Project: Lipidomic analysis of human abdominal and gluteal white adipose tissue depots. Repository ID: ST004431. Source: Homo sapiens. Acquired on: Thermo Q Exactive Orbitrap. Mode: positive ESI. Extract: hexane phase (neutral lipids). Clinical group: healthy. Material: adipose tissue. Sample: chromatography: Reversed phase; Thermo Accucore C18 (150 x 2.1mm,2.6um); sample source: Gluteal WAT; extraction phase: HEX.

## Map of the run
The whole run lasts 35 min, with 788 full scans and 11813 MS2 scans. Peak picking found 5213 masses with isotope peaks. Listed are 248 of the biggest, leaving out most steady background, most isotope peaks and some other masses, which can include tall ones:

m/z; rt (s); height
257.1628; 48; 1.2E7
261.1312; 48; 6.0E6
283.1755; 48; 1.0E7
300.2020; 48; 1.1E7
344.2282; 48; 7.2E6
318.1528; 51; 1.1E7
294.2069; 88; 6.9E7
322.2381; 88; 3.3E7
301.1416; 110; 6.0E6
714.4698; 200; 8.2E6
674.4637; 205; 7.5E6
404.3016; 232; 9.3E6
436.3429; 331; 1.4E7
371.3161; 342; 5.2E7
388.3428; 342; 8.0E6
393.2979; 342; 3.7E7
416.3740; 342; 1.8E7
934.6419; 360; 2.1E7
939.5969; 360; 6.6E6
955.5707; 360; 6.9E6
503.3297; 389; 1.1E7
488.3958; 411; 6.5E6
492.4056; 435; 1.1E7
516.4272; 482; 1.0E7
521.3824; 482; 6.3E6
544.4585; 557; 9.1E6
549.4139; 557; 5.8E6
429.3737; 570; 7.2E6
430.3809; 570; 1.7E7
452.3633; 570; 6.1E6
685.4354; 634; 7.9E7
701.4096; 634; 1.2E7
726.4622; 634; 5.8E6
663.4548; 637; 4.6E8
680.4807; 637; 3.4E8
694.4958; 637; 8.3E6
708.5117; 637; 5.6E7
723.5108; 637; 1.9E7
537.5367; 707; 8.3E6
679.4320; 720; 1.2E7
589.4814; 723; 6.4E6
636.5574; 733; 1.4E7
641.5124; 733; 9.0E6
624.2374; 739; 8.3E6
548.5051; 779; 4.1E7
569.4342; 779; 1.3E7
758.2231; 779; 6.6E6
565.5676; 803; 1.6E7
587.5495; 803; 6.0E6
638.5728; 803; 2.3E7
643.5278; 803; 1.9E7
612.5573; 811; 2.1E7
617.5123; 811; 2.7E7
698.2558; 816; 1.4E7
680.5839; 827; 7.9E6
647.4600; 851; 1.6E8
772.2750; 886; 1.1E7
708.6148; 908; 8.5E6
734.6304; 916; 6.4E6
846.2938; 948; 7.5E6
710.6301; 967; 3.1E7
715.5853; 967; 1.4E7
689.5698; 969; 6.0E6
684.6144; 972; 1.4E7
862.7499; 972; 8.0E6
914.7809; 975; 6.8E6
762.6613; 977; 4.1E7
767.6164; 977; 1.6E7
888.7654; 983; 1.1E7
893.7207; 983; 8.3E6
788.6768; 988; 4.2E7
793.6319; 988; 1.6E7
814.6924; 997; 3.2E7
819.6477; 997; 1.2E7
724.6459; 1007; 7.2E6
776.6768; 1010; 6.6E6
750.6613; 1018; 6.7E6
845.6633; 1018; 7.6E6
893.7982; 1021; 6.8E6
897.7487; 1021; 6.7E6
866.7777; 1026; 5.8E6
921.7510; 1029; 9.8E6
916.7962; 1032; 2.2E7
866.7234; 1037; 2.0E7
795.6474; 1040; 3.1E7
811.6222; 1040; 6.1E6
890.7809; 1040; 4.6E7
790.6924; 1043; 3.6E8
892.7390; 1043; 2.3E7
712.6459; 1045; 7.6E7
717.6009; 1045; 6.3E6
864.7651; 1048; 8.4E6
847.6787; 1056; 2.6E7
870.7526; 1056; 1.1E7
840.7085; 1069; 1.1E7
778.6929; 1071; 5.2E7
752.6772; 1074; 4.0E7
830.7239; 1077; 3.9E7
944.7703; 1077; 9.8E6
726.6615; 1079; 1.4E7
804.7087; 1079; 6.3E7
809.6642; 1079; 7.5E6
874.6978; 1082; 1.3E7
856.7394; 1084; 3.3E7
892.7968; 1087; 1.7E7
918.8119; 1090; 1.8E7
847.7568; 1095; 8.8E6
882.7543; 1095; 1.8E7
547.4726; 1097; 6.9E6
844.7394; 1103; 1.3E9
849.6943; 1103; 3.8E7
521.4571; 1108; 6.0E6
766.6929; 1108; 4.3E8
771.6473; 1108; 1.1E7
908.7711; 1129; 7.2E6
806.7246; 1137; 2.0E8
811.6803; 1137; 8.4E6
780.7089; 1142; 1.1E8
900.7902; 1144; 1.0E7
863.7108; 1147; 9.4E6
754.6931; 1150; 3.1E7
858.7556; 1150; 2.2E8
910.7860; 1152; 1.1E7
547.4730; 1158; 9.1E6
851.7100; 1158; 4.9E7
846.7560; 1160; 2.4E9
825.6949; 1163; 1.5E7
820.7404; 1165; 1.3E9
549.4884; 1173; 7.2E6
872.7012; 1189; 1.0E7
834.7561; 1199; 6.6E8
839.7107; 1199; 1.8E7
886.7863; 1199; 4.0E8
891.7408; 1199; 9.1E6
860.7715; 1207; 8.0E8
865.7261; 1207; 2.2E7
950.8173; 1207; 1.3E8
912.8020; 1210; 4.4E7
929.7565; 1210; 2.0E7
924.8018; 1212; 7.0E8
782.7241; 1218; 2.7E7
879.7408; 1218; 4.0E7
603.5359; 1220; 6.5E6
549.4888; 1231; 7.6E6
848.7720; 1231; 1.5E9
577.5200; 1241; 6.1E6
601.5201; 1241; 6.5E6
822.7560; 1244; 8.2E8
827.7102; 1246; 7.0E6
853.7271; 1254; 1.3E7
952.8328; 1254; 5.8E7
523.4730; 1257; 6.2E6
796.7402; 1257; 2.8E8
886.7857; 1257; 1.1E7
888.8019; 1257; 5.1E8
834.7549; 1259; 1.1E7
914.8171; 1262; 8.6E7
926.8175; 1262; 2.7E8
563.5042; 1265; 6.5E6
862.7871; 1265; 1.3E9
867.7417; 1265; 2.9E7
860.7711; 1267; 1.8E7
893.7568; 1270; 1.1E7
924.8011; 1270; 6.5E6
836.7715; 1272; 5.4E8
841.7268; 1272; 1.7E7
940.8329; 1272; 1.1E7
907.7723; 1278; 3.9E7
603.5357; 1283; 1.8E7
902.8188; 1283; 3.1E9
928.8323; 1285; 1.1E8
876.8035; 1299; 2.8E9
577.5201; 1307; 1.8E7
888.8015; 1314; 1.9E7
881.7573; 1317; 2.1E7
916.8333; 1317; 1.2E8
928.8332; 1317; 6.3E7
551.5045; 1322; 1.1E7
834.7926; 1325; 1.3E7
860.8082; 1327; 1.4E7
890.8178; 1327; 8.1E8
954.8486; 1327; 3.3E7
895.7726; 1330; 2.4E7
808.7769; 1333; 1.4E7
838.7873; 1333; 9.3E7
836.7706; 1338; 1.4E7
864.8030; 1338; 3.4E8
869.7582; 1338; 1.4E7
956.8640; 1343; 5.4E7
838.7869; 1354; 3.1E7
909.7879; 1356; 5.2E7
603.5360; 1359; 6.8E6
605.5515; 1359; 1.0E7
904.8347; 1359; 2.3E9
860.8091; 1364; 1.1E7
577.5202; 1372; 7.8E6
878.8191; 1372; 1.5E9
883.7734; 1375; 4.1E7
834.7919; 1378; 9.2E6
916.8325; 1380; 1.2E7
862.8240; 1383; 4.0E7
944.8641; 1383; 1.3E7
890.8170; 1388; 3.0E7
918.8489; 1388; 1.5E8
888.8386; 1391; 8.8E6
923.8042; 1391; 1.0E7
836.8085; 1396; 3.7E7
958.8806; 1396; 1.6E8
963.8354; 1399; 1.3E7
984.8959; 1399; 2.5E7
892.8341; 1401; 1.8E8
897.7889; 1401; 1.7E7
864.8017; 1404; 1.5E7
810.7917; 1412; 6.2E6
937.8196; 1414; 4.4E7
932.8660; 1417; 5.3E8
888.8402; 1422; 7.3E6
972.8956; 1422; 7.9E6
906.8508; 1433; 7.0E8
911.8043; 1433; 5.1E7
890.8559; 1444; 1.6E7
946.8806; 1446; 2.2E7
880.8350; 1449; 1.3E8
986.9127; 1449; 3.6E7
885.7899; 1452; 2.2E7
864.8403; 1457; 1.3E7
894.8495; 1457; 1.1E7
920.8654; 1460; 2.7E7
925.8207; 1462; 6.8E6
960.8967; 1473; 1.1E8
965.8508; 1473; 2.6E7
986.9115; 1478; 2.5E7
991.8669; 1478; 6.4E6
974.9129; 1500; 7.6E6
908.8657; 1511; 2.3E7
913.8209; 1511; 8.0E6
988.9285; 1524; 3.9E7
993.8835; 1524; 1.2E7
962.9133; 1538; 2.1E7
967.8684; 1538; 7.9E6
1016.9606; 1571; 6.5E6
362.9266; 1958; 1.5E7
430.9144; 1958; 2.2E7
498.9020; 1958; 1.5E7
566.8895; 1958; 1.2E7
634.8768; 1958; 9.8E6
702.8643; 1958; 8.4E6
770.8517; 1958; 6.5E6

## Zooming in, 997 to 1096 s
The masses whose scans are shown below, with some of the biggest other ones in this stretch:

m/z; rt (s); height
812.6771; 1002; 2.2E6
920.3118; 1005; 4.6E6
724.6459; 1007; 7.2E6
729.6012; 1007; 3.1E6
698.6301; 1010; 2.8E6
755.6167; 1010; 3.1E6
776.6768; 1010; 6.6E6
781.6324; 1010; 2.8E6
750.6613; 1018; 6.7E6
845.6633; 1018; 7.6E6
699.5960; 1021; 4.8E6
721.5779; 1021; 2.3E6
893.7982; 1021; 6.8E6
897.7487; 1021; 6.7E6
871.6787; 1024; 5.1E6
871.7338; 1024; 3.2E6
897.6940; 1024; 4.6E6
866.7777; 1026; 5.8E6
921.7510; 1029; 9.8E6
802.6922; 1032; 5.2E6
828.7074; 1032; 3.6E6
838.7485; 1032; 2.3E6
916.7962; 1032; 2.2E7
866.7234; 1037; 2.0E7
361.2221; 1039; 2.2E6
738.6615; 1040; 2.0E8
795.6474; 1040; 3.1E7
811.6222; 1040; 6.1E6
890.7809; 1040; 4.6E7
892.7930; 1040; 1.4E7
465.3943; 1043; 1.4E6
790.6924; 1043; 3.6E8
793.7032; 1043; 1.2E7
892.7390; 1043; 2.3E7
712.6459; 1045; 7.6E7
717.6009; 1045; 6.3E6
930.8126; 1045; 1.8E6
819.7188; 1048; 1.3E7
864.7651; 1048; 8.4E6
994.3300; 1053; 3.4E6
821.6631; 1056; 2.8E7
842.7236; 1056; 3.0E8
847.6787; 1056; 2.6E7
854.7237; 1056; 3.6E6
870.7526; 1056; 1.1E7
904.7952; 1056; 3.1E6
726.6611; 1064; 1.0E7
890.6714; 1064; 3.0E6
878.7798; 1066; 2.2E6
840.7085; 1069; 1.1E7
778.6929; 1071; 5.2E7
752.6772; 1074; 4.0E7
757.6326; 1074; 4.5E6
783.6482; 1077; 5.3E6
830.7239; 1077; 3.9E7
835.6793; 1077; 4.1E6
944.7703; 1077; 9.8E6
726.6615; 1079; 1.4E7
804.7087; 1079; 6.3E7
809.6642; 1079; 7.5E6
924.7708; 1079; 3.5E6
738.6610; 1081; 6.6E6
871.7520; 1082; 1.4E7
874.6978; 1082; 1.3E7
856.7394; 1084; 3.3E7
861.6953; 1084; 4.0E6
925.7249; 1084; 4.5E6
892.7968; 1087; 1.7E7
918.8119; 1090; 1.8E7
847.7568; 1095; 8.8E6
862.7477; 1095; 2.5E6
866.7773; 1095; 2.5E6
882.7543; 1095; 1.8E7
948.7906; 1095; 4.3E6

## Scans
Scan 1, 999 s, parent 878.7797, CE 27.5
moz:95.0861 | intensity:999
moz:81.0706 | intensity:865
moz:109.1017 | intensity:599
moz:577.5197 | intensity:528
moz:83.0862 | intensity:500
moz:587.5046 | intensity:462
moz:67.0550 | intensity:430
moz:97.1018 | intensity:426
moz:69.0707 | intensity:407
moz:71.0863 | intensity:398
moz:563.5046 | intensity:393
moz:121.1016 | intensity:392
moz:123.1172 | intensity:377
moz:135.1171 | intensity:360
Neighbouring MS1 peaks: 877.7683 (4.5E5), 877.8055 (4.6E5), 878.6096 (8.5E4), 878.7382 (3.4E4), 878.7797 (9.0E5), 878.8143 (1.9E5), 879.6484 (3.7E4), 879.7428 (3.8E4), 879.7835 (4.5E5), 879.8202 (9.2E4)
Ion formula probably C54H104NO7+. (p = 0.69).
Peak formulas, by exact mass: 67.0550 C5H7+; 69.0707 C5H9+; 71.0863 C5H11+; 81.0706 C6H9+; 83.0862 C6H11+; 95.0861 C7H11+; 97.1018 C7H13+; 109.1017 C8H13+; 563.5046 C36H67O4+

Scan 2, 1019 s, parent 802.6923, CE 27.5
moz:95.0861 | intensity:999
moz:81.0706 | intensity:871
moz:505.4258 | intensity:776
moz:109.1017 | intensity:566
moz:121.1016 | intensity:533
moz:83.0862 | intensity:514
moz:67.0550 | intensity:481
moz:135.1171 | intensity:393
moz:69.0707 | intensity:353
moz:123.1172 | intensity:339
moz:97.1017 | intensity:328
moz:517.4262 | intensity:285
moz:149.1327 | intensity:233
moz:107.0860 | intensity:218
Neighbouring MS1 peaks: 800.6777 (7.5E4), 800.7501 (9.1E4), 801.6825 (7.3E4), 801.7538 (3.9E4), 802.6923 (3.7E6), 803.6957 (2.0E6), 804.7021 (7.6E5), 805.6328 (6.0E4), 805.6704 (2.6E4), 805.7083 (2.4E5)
Lipid: TG 47:4 (C50H88O6, [M+NH4]+).
Peak formulas, by exact mass: 67.0550 C5H7+; 69.0707 C5H9+; 81.0706 C6H9+; 83.0862 C6H11+; 95.0861 C7H11+; 97.1017 C7H13+; 107.0860 C8H11+; 109.1017 C8H13+; 505.4258 C32H57O4+; 517.4262 C33H57O4+

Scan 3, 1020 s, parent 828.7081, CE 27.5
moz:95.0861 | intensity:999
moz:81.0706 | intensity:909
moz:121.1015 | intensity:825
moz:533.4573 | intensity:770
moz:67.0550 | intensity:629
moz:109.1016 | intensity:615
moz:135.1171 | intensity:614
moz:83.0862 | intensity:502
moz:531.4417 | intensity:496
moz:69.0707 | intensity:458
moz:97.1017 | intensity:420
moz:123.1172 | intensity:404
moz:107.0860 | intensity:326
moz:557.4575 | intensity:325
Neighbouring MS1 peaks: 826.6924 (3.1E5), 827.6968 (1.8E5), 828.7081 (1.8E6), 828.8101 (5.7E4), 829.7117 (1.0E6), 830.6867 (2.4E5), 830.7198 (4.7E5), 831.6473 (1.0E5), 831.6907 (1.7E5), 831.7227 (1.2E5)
[M+NH4]+ of TG 49:5, C52H90O6 (rule-based lipid annotation).
Peak formulas, by exact mass: 67.0550 C5H7+; 69.0707 C5H9+; 81.0706 C6H9+; 83.0862 C6H11+; 95.0861 C7H11+; 97.1017 C7H13+; 107.0860 C8H11+; 109.1016 C8H13+; 531.4417 C34H59O4+; 533.4573 C34H61O4+; 557.4575 C36H61O4+

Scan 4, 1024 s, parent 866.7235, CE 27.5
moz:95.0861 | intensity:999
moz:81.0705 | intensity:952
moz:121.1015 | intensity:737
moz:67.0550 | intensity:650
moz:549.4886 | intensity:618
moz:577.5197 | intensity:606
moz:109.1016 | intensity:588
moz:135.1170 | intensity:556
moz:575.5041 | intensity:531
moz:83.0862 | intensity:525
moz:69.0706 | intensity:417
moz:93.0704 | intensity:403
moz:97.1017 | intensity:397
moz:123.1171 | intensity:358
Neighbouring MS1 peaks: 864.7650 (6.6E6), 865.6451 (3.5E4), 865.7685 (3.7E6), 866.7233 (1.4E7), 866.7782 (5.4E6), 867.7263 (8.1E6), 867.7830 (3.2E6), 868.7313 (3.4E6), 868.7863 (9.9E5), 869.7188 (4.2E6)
Lipid: TG 52:7 (C55H92O6, [M+NH4]+).
Peak formulas, by exact mass: 67.0550 C5H7+; 69.0706 C5H9+; 81.0705 C6H9+; 83.0862 C6H11+; 93.0704 C7H9+; 95.0861 C7H11+; 97.1017 C7H13+; 109.1016 C8H13+; 549.4886 C35H65O4+; 575.5041 C37H67O4+

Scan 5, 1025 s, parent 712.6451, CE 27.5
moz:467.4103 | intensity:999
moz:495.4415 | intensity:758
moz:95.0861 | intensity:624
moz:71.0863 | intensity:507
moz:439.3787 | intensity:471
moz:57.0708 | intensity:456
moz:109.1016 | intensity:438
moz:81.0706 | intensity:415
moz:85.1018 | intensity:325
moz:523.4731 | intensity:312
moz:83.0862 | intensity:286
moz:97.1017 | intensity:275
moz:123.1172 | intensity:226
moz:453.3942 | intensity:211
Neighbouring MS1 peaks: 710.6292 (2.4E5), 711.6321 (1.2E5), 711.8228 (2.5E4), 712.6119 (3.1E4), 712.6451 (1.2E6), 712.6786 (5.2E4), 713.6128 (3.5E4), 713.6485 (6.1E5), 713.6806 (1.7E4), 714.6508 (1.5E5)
Level 3: TG 40:0 | C43H82O6 | [M+NH4]+.
Peak formulas, by exact mass: 57.0708 C4H9+; 71.0863 C5H11+; 81.0706 C6H9+; 83.0862 C6H11+; 85.1018 C6H13+; 95.0861 C7H11+; 97.1017 C7H13+; 109.1016 C8H13+; 439.3787 C27H51O4+; 467.4103 C29H55O4+; 495.4415 C31H59O4+; 523.4731 C33H63O4+

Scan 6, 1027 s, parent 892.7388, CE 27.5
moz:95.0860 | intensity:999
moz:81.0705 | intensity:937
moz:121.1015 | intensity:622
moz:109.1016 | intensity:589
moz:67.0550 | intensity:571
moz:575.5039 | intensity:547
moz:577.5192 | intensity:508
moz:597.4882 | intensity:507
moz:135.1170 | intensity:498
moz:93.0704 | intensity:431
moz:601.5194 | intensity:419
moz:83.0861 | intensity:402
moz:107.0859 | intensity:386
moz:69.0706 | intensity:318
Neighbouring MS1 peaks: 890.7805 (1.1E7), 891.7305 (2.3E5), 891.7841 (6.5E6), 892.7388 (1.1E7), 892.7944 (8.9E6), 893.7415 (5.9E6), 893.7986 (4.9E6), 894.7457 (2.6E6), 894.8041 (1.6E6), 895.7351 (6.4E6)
Lipid: TG 54:8 (C57H94O6, [M+NH4]+). Sum composition; the individual chains are not resolved.
Peak formulas, by exact mass: 67.0550 C5H7+; 69.0706 C5H9+; 81.0705 C6H9+; 83.0861 C6H11+; 93.0704 C7H9+; 95.0860 C7H11+; 107.0859 C8H11+; 109.1016 C8H13+

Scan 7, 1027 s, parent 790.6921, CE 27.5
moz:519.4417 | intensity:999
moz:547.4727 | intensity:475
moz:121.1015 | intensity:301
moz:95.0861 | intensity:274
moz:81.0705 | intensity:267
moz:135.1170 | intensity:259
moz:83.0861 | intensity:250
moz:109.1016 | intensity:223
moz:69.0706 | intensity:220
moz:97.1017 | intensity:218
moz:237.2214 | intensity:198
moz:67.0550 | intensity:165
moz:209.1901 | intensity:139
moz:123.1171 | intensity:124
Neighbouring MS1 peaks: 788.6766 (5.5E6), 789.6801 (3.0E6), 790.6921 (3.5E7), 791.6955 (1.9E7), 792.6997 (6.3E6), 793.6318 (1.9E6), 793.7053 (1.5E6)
[M+NH4]+ of TG 46:3, C49H88O6 (rule-based lipid annotation). Only the total of carbons and double bonds is known.
Peak formulas, by exact mass: 67.0550 C5H7+; 69.0706 C5H9+; 81.0705 C6H9+; 83.0861 C6H11+; 95.0861 C7H11+; 97.1017 C7H13+; 109.1016 C8H13+; 209.1901 C14H25O+; 519.4417 C33H59O4+; 547.4727 C35H63O4+

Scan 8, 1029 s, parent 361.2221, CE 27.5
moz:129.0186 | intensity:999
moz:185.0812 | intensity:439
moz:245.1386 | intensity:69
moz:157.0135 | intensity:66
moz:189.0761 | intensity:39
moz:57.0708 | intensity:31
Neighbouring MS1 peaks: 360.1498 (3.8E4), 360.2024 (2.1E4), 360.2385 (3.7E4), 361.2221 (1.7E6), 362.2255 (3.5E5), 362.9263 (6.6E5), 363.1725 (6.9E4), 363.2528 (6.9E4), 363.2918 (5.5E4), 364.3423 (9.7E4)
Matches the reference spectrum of Tributyl citrate. Formula C18H32O7, ion [M+H]+, structure CCCCOC(=O)CC(O)(CC(=O)OCCCC)C(=O)OCCCC.
Peak formulas, by exact mass: 57.0708 C4H9+ (piece *CCCC); 129.0186 C5H5O4+; 157.0135 C6H5O5+; 185.0812 C9H13O4+

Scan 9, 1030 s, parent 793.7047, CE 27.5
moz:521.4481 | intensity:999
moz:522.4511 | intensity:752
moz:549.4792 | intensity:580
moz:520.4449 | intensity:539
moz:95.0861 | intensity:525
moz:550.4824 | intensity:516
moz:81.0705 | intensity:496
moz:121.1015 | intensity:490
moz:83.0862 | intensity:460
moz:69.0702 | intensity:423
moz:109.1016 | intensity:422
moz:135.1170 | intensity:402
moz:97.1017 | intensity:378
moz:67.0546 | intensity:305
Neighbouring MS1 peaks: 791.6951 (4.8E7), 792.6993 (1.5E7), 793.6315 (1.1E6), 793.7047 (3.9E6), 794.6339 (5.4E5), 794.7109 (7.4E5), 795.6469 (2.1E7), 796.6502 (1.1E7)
The ion is C48H93N2O6+. Another ion of the same compound would help confirm this. (p = 0.94).
Peak formulas, by exact mass: 67.0546 C5H7+; 69.0702 C5H9+; 81.0705 C6H9+; 83.0862 C6H11+; 95.0861 C7H11+; 97.1017 C7H13+; 109.1016 C8H13+; 521.4481 C32H59NO4+•; 549.4792 C34H63NO4+•

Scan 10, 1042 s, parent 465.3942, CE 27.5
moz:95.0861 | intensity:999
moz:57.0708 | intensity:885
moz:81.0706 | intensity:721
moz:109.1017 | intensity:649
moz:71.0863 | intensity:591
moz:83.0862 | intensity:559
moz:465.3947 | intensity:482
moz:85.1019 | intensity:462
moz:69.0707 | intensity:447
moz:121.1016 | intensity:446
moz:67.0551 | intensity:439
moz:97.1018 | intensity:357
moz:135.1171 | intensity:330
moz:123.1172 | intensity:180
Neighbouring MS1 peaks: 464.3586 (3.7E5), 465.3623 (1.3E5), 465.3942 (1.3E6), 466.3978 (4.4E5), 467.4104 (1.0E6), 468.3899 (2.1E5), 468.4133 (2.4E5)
The ion is C29H53O4+. Possibly formed in the source. (p = 0.96).
Peak formulas, by exact mass: 57.0708 C4H9+; 67.0551 C5H7+; 69.0707 C5H9+; 71.0863 C5H11+; 81.0706 C6H9+; 83.0862 C6H11+; 85.1019 C6H13+; 95.0861 C7H11+; 97.1018 C7H13+; 109.1017 C8H13+; 465.3947 C29H53O4+ (precursor)

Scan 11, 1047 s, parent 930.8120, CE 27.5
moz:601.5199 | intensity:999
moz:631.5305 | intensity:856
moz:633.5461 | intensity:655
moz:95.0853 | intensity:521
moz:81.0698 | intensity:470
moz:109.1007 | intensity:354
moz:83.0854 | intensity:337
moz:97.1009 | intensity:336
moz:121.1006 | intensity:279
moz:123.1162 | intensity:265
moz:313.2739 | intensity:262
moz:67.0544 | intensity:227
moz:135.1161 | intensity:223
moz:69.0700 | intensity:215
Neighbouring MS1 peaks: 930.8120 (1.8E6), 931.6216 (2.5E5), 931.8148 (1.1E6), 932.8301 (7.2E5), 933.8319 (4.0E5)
Fragments with one fitting formula: 83.0854 C6H11+, 81.0698 C6H9+, 69.0700 C5H9+, 67.0544 C5H7+. Formula: undetermined. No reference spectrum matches.

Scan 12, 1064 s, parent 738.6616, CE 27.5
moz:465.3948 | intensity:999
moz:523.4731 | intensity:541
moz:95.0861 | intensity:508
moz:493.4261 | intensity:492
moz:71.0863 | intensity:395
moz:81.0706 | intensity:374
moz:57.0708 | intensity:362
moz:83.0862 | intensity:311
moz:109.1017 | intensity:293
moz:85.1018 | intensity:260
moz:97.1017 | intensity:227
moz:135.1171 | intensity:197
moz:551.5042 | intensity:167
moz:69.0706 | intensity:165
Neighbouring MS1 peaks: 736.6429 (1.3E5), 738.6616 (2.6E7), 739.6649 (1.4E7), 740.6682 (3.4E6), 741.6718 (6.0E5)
Lipid: TG 42:1 (C45H84O6, [M+NH4]+).
Peak formulas, by exact mass: 57.0708 C4H9+; 69.0706 C5H9+; 71.0863 C5H11+; 81.0706 C6H9+; 83.0862 C6H11+; 85.1018 C6H13+; 95.0861 C7H11+; 97.1017 C7H13+; 109.1017 C8H13+; 465.3948 C29H53O4+; 493.4261 C31H57O4+; 523.4731 C33H63O4+; 551.5042 C35H67O4+

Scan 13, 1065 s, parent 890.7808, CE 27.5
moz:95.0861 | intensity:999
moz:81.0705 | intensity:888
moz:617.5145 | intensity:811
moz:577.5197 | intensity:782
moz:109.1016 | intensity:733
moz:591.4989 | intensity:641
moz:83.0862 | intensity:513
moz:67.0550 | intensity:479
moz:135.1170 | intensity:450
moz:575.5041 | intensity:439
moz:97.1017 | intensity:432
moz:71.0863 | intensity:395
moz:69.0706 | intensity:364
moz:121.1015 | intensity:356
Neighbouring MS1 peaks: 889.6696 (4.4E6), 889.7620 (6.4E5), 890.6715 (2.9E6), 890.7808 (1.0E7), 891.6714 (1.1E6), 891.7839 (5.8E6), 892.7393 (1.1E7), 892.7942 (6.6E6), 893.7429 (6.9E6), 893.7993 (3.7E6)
Ion formula probably C55H104NO7+.
Peak formulas, by exact mass: 67.0550 C5H7+; 69.0706 C5H9+; 71.0863 C5H11+; 81.0705 C6H9+; 83.0862 C6H11+; 95.0861 C7H11+; 97.1017 C7H13+; 109.1016 C8H13+; 575.5041 C37H67O4+

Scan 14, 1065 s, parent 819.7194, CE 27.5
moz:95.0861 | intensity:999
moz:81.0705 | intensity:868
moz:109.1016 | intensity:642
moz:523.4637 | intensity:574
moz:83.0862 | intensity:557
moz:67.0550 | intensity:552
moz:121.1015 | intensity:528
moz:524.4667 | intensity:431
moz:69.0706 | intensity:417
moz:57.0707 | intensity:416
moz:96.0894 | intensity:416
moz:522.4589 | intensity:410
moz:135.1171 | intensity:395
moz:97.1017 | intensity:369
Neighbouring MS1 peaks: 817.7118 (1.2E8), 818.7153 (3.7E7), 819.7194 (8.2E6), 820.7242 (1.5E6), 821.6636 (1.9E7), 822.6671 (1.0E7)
The ion is C50H95N2O6+. Another ion of the same compound would help confirm this. (p = 0.90).
Peak formulas, by exact mass: 57.0707 C4H9+; 67.0550 C5H7+; 69.0706 C5H9+; 81.0705 C6H9+; 83.0862 C6H11+; 95.0861 C7H11+; 97.1017 C7H13+; 109.1016 C8H13+

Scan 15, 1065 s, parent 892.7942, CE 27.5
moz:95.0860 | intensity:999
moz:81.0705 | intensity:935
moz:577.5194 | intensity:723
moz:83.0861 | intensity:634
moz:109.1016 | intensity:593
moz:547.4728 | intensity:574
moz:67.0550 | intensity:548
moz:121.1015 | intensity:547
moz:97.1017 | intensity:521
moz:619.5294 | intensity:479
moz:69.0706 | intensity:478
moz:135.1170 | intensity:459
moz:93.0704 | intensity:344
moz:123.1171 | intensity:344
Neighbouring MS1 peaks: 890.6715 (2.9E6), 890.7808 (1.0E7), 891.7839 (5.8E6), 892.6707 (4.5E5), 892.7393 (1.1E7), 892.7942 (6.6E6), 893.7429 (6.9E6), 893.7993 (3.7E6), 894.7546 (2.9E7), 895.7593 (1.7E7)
Ion formula probably C55H106NO7+.
Peak formulas, by exact mass: 67.0550 C5H7+; 69.0706 C5H9+; 81.0705 C6H9+; 83.0861 C6H11+; 93.0704 C7H9+; 95.0860 C7H11+; 97.1017 C7H13+; 109.1016 C8H13+; 547.4728 C35H63O4+

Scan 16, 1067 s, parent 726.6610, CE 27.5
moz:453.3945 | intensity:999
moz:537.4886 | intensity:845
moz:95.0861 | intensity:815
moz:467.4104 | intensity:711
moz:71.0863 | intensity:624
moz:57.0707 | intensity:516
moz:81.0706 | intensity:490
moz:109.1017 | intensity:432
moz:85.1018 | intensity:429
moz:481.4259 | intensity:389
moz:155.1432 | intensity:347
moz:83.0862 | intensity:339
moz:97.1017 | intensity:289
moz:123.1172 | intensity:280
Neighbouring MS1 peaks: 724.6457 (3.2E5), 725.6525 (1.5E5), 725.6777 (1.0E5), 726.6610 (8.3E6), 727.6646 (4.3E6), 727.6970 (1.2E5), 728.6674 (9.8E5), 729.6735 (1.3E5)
triacylglycerol; TG 41:0; C44H84O6; [M+NH4]+.
Peak formulas, by exact mass: 57.0707 C4H9+; 71.0863 C5H11+; 81.0706 C6H9+; 83.0862 C6H11+; 85.1018 C6H13+; 95.0861 C7H11+; 97.1017 C7H13+; 109.1017 C8H13+; 155.1432 C10H19O+; 453.3945 C28H53O4+; 467.4104 C29H55O4+; 481.4259 C30H57O4+; 537.4886 C34H65O4+

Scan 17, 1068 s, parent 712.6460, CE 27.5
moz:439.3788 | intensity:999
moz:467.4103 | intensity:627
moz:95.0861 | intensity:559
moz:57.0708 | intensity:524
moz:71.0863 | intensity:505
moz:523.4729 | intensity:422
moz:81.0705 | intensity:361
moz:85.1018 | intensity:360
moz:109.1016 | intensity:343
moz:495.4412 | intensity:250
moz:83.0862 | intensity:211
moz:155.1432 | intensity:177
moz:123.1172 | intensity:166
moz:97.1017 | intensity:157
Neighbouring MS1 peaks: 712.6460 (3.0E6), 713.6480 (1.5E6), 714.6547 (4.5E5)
Lipid: TG 40:0 (C43H82O6, [M+NH4]+). Only the total of carbons and double bonds is known.
Peak formulas, by exact mass: 57.0708 C4H9+; 71.0863 C5H11+; 81.0705 C6H9+; 83.0862 C6H11+; 85.1018 C6H13+; 95.0861 C7H11+; 97.1017 C7H13+; 109.1016 C8H13+; 155.1432 C10H19O+; 439.3788 C27H51O4+; 467.4103 C29H55O4+; 523.4729 C33H63O4+

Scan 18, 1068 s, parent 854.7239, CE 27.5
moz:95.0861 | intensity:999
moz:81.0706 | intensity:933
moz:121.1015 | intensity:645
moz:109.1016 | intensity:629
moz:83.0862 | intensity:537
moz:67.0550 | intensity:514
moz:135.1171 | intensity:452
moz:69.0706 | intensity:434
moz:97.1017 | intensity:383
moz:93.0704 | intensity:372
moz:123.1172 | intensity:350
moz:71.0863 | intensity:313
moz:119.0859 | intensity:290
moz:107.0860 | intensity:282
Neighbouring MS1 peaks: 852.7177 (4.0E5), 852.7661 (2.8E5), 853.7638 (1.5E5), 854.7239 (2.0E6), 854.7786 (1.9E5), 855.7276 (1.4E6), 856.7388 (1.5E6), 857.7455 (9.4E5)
Ion formula probably C54H96NO6+.
Peak formulas, by exact mass: 67.0550 C5H7+; 69.0706 C5H9+; 71.0863 C5H11+; 81.0706 C6H9+; 83.0862 C6H11+; 93.0704 C7H9+; 95.0861 C7H11+; 97.1017 C7H13+; 107.0860 C8H11+; 109.1016 C8H13+; 119.0859 C9H11+

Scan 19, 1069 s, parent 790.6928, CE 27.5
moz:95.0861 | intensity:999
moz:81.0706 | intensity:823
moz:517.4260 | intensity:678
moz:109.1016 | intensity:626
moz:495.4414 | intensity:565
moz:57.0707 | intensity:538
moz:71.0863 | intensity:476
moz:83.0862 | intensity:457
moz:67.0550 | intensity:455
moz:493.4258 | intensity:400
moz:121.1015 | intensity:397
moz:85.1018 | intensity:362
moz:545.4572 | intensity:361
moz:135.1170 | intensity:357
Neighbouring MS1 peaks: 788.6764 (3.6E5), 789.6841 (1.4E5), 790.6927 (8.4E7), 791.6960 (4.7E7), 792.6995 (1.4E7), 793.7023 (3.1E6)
Level 3: TG 46:3 | C49H88O6 | [M+NH4]+.
Peak formulas, by exact mass: 57.0707 C4H9+; 67.0550 C5H7+; 71.0863 C5H11+; 81.0706 C6H9+; 83.0862 C6H11+; 85.1018 C6H13+; 95.0861 C7H11+; 109.1016 C8H13+; 493.4258 C31H57O4+; 495.4414 C31H59O4+; 517.4260 C33H57O4+; 545.4572 C35H61O4+

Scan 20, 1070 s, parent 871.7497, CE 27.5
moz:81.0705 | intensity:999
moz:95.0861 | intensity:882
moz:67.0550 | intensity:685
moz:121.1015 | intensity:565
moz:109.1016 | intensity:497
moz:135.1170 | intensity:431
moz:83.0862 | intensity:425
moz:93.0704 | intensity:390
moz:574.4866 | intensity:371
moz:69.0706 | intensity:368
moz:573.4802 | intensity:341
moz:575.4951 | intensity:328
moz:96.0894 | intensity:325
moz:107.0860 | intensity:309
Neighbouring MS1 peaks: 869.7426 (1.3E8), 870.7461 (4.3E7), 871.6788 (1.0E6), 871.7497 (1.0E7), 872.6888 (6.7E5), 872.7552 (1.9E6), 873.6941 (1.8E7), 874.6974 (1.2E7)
The ion is C54H99N2O6+. Another ion of the same compound would help confirm this. (p = 0.91).
Peak formulas, by exact mass: 67.0550 C5H7+; 69.0706 C5H9+; 81.0705 C6H9+; 83.0862 C6H11+; 93.0704 C7H9+; 95.0861 C7H11+; 107.0860 C8H11+; 109.1016 C8H13+; 573.4802 C36H63NO4+•; 574.4866 C36H64NO4+; 575.4951 C36H65NO4+•

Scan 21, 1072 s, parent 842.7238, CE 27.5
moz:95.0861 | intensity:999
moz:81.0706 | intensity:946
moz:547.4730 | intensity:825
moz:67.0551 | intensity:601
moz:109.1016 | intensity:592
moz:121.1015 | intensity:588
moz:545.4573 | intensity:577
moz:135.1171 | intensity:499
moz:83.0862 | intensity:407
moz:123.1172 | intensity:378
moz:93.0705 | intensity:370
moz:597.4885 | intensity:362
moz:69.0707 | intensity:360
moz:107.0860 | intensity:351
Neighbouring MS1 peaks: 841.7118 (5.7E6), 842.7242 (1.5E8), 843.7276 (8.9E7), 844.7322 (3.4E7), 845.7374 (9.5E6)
Level 3: TG 50:5 | C53H92O6 | [M+NH4]+.
Peak formulas, by exact mass: 67.0551 C5H7+; 69.0707 C5H9+; 81.0706 C6H9+; 83.0862 C6H11+; 93.0705 C7H9+; 95.0861 C7H11+; 107.0860 C8H11+; 109.1016 C8H13+; 545.4573 C35H61O4+; 547.4730 C35H63O4+; 597.4885 C39H65O4+

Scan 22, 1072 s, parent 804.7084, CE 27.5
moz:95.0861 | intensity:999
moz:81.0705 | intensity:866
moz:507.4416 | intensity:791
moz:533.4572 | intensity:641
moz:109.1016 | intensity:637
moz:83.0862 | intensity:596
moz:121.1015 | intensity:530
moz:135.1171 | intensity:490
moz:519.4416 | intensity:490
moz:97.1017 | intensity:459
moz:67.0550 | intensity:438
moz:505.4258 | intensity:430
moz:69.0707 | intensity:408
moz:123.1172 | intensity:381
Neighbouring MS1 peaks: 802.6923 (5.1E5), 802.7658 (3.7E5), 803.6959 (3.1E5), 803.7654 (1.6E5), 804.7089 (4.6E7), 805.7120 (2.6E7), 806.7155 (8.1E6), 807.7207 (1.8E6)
Level 3: TG 47:3 | C50H90O6 | [M+NH4]+.
Peak formulas, by exact mass: 67.0550 C5H7+; 69.0707 C5H9+; 81.0705 C6H9+; 83.0862 C6H11+; 95.0861 C7H11+; 97.1017 C7H13+; 109.1016 C8H13+; 505.4258 C32H57O4+; 507.4416 C32H59O4+; 519.4416 C33H59O4+; 533.4572 C34H61O4+

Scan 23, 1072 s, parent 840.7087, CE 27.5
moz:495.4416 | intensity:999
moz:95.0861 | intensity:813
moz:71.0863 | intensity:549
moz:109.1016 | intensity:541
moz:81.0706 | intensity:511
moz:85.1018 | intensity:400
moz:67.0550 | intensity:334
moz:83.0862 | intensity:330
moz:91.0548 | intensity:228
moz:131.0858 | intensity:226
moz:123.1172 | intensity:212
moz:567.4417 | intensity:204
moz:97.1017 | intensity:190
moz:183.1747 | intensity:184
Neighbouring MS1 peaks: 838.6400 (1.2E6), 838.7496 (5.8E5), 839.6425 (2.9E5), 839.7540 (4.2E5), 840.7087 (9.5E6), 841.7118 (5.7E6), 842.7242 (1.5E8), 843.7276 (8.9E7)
Level 3: TG 50:6 | C53H90O6 | [M+NH4]+.
Peak formulas, by exact mass: 67.0550 C5H7+; 71.0863 C5H11+; 81.0706 C6H9+; 83.0862 C6H11+; 85.1018 C6H13+; 91.0548 C7H7+; 95.0861 C7H11+; 97.1017 C7H13+; 109.1016 C8H13+; 131.0858 C10H11+; 183.1747 C12H23O+; 495.4416 C31H59O4+; 567.4417 C37H59O4+

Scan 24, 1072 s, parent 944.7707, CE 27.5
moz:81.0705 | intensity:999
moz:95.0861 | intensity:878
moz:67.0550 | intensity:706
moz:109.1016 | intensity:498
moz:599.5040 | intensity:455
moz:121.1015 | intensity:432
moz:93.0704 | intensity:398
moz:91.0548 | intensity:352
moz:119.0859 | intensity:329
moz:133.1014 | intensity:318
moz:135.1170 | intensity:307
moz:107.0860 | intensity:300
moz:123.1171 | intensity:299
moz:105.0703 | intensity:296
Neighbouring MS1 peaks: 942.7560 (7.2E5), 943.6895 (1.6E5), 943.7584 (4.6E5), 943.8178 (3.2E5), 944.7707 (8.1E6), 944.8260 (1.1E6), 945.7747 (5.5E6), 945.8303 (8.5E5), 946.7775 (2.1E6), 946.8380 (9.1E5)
Level 3: TG 58:10 | C61H98O6 | [M+NH4]+.
Peak formulas, by exact mass: 67.0550 C5H7+; 81.0705 C6H9+; 91.0548 C7H7+; 93.0704 C7H9+; 95.0861 C7H11+; 105.0703 C8H9+; 107.0860 C8H11+; 109.1016 C8H13+; 119.0859 C9H11+; 133.1014 C10H13+

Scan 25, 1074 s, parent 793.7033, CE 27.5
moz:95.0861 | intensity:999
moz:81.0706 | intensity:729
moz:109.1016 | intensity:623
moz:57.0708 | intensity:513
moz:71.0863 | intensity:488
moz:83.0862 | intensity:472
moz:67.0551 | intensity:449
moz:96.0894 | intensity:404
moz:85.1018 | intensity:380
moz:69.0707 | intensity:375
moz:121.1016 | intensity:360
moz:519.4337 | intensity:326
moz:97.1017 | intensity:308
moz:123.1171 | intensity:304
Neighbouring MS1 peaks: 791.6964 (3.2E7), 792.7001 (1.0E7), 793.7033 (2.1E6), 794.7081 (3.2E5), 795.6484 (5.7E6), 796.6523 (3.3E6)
The ion is C48H93N2O6+. Another ion of the same compound would help confirm this. (p = 0.97).
Peak formulas, by exact mass: 57.0708 C4H9+; 67.0551 C5H7+; 69.0707 C5H9+; 71.0863 C5H11+; 81.0706 C6H9+; 83.0862 C6H11+; 85.1018 C6H13+; 95.0861 C7H11+; 97.1017 C7H13+; 109.1016 C8H13+

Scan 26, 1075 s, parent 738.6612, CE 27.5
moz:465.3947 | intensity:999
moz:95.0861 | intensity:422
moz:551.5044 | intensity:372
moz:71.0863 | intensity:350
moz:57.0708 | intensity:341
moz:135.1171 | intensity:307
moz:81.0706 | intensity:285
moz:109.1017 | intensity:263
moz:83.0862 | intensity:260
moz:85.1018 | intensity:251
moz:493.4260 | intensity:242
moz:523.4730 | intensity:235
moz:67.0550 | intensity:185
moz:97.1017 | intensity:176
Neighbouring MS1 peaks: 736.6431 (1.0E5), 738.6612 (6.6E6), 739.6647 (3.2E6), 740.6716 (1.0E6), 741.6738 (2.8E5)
Level 3: TG 42:1 | C45H84O6 | [M+NH4]+.
Peak formulas, by exact mass: 57.0708 C4H9+; 67.0550 C5H7+; 71.0863 C5H11+; 81.0706 C6H9+; 83.0862 C6H11+; 85.1018 C6H13+; 95.0861 C7H11+; 97.1017 C7H13+; 109.1017 C8H13+; 465.3947 C29H53O4+; 493.4260 C31H57O4+; 523.4730 C33H63O4+; 551.5044 C35H67O4+

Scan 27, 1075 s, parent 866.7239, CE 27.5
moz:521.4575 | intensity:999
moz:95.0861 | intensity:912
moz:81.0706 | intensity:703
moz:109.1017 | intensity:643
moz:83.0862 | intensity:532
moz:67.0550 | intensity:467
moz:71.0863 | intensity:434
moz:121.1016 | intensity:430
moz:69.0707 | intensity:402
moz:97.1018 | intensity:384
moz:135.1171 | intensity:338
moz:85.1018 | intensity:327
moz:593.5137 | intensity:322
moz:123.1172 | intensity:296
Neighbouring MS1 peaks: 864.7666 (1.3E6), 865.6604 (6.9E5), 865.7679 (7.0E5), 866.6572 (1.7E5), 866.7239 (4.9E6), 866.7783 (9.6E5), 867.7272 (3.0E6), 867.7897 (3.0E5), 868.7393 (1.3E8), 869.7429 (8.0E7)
triacylglycerol; TG 52:7; C55H92O6; [M+NH4]+.
Peak formulas, by exact mass: 67.0550 C5H7+; 69.0707 C5H9+; 71.0863 C5H11+; 81.0706 C6H9+; 83.0862 C6H11+; 85.1018 C6H13+; 95.0861 C7H11+; 97.1018 C7H13+; 109.1017 C8H13+; 521.4575 C33H61O4+

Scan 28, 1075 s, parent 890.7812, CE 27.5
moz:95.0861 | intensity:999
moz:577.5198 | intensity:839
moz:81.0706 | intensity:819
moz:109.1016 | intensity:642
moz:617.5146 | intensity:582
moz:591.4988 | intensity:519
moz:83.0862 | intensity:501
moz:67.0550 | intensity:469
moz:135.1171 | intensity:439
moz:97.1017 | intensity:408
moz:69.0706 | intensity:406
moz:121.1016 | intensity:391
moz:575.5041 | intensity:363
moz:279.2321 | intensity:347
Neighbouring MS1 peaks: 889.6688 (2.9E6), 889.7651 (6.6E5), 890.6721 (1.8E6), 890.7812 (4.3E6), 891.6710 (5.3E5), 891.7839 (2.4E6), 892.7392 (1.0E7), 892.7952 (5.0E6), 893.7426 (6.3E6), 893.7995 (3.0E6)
Ion formula probably C55H104NO7+.
Peak formulas, by exact mass: 67.0550 C5H7+; 69.0706 C5H9+; 81.0706 C6H9+; 83.0862 C6H11+; 95.0861 C7H11+; 97.1017 C7H13+; 109.1016 C8H13+; 575.5041 C37H67O4+; 577.5198 C37H69O4+

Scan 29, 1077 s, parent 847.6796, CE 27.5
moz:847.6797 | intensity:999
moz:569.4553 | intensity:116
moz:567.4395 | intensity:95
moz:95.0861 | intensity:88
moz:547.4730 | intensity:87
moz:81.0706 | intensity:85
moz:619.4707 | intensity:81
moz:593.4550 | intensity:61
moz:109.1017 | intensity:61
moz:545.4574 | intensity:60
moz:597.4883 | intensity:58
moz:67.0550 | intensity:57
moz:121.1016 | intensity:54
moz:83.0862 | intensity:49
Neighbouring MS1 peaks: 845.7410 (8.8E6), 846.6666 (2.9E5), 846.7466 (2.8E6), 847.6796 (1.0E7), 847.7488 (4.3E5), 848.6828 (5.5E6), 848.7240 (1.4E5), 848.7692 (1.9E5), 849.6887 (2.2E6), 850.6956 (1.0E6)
Elutes with scan 21, and the two masses fit one molecule, C53H92O6, as [M+NH4]+ there and [M+Na]+ here. So this ion is probably C53H92NaO6+.
Peak formulas, by exact mass: 67.0550 C5H7+; 81.0706 C6H9+; 83.0862 C6H11+; 95.0861 C7H11+; 109.1017 C8H13+; 567.4395 C35H60NaO4+; 569.4553 C35H62NaO4+; 593.4550 C37H62NaO4+; 597.4883 C37H66NaO4+; 619.4707 C39H64NaO4+; 847.6797 C53H92NaO6+ (precursor)

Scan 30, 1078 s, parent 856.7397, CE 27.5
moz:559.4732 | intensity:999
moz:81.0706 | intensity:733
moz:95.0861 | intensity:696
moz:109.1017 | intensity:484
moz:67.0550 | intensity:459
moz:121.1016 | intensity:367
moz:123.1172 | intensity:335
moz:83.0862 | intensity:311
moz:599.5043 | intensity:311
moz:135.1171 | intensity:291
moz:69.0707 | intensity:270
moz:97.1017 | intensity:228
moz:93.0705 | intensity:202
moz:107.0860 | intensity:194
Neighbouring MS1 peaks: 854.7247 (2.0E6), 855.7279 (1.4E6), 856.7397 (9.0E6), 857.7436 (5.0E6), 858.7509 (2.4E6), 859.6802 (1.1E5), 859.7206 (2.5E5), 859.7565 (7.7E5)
Level 3: TG 51:5 | C54H94O6 | [M+NH4]+.
Peak formulas, by exact mass: 67.0550 C5H7+; 69.0707 C5H9+; 81.0706 C6H9+; 83.0862 C6H11+; 93.0705 C7H9+; 95.0861 C7H11+; 97.1017 C7H13+; 107.0860 C8H11+; 109.1017 C8H13+; 559.4732 C36H63O4+; 599.5043 C39H67O4+

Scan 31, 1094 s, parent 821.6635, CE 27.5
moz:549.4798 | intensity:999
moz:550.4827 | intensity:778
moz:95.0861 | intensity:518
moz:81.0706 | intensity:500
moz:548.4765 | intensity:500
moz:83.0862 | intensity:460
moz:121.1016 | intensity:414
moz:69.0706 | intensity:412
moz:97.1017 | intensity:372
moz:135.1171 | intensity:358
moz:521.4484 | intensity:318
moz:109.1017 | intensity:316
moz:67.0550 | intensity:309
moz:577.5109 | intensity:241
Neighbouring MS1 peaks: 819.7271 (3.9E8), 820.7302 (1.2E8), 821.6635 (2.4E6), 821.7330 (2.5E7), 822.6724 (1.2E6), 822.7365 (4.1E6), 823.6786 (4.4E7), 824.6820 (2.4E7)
The ion is C51H90NaO6+. Another ion of the same compound would help confirm this. The spectrum may be mixed.

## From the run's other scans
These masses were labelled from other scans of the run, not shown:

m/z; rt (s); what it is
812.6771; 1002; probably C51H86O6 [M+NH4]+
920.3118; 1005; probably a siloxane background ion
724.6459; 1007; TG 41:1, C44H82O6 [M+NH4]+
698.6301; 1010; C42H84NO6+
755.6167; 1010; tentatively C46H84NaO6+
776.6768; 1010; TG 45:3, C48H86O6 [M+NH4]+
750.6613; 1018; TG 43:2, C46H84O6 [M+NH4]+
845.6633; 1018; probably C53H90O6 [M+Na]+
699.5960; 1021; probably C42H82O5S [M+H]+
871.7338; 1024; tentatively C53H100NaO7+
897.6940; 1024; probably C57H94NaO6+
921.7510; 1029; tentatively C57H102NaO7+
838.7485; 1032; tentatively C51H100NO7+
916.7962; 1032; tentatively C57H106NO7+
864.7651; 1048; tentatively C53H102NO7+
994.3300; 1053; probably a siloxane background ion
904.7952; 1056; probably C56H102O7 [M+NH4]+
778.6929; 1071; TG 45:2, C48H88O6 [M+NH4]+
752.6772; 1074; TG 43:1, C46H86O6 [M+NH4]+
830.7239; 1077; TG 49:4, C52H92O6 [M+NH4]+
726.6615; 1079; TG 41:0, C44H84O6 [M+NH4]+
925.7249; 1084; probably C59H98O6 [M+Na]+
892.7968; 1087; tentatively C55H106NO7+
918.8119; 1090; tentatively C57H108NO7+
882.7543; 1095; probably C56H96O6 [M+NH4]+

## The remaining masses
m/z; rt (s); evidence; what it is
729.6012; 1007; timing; probably [M+Na]+ of the molecule that gives 724.6459 (TG 41:1)
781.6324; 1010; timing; probably [M+Na]+ of the molecule that gives 776.6768 (TG 45:3)
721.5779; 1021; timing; probably [M+Na]+ of the molecule that gives 699.5960 (C42H82O5S)
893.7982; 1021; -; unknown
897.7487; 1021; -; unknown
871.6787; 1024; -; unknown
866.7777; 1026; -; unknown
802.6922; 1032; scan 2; TG 47:4, C50H88O6 [M+NH4]+
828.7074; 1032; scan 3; TG 49:5, C52H90O6 [M+NH4]+
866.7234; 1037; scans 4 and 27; TG 52:7, C55H92O6 [M+NH4]+
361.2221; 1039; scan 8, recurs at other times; putatively Tributyl citrate, C18H32O7 [M+H]+, usually a lab contaminant (perhaps background, or a peak's tail)
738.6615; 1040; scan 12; TG 42:1, C45H84O6 [M+NH4]+
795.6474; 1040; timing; probably [M+Na]+ of the molecule that gives 790.6924 (TG 46:3)
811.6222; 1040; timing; probably [M+K]+ of the molecule that gives 790.6924 (TG 46:3)
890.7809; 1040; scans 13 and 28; tentatively C55H104NO7+
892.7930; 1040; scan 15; tentatively C55H106NO7+
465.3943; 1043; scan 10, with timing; C29H53O4+, probably an in-source fragment of the molecule that gives 738.6615 (TG 42:1)
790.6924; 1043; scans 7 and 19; TG 46:3, C49H88O6 [M+NH4]+
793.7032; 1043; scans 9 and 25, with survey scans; probably an isotope peak of 790.6924, and not the ion that its scan alone suggests
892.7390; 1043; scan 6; TG 54:8, C57H94O6 [M+NH4]+
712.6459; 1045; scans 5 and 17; TG 40:0, C43H82O6 [M+NH4]+
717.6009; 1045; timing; probably [M+Na]+ of the molecule that gives 712.6459 (TG 40:0)
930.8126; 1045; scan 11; unknown
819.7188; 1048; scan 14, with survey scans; probably an isotope peak of 816.7081, and not the ion that its scan alone suggests
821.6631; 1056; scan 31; probably C51H90NaO6+ (the spectrum may be mixed)
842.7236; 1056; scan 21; TG 50:5, C53H92O6 [M+NH4]+
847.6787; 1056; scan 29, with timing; probably [M+Na]+ of the molecule that gives 842.7236 (TG 50:5)
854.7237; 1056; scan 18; tentatively C54H96NO6+
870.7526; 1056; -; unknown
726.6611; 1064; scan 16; TG 41:0, C44H84O6 [M+NH4]+
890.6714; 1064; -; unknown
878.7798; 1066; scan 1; tentatively C54H104NO7+
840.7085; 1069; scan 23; TG 50:6, C53H90O6 [M+NH4]+
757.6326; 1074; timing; probably [M+Na]+ of the molecule that gives 752.6772 (TG 43:1)
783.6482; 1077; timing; probably [M+Na]+ of the molecule that gives 778.6929 (TG 45:2)
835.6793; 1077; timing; probably [M+Na]+ of the molecule that gives 830.7239 (TG 49:4)
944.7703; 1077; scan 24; TG 58:10, C61H98O6 [M+NH4]+
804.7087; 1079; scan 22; TG 47:3, C50H90O6 [M+NH4]+
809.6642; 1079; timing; probably [M+Na]+ of the molecule that gives 804.7087 (TG 47:3)
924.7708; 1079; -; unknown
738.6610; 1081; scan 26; TG 42:1, C45H84O6 [M+NH4]+
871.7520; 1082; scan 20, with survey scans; probably an isotope peak of 868.7394, and not the ion that its scan alone suggests
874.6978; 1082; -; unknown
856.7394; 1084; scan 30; TG 51:5, C54H94O6 [M+NH4]+
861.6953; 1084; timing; probably [M+Na]+ of the molecule that gives 856.7394 (TG 51:5)
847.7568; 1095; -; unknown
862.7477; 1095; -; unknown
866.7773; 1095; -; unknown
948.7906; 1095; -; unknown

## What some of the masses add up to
- At 1007 s, 2 masses probably come from one molecule, TG 41:1 (C44H82O6): 724.6459 [M+NH4]+ and 729.6012 [M+Na]+.
- At 1010 s, 2 masses probably come from one molecule, TG 45:3 (C48H86O6): 776.6768 [M+NH4]+ and 781.6324 [M+Na]+.
- At 1021 s, 2 masses probably come from one molecule, C42H82O5S: 699.5960 [M+H]+ and 721.5779 [M+Na]+.
- At 1040 s, 2 masses probably come from one molecule, TG 42:1 (C45H84O6): 738.6615 [M+NH4]+ and 465.3943 fragment.
- At 1043 s, 3 masses probably come from one molecule, TG 46:3 (C49H88O6): 790.6924 [M+NH4]+, 795.6474 [M+Na]+ and 811.6222 [M+K]+.
- At 1045 s, 2 masses probably come from one molecule, TG 40:0 (C43H82O6): 712.6459 [M+NH4]+ and 717.6009 [M+Na]+.
- At 1056 s, 2 masses probably come from one molecule, TG 50:5 (C53H92O6): 842.7236 [M+NH4]+ and 847.6787 [M+Na]+.
- At 1071 s, 2 masses probably come from one molecule, TG 45:2 (C48H88O6): 778.6929 [M+NH4]+ and 783.6482 [M+Na]+.
- At 1074 s, 2 masses probably come from one molecule, TG 43:1 (C46H86O6): 752.6772 [M+NH4]+ and 757.6326 [M+Na]+.
- At 1077 s, 2 masses probably come from one molecule, TG 49:4 (C52H92O6): 830.7239 [M+NH4]+ and 835.6793 [M+Na]+.
- At 1079 s, 2 masses probably come from one molecule, TG 47:3 (C50H90O6): 804.7087 [M+NH4]+ and 809.6642 [M+Na]+.
- At 1084 s, 2 masses probably come from one molecule, TG 51:5 (C54H94O6): 856.7394 [M+NH4]+ and 861.6953 [M+Na]+.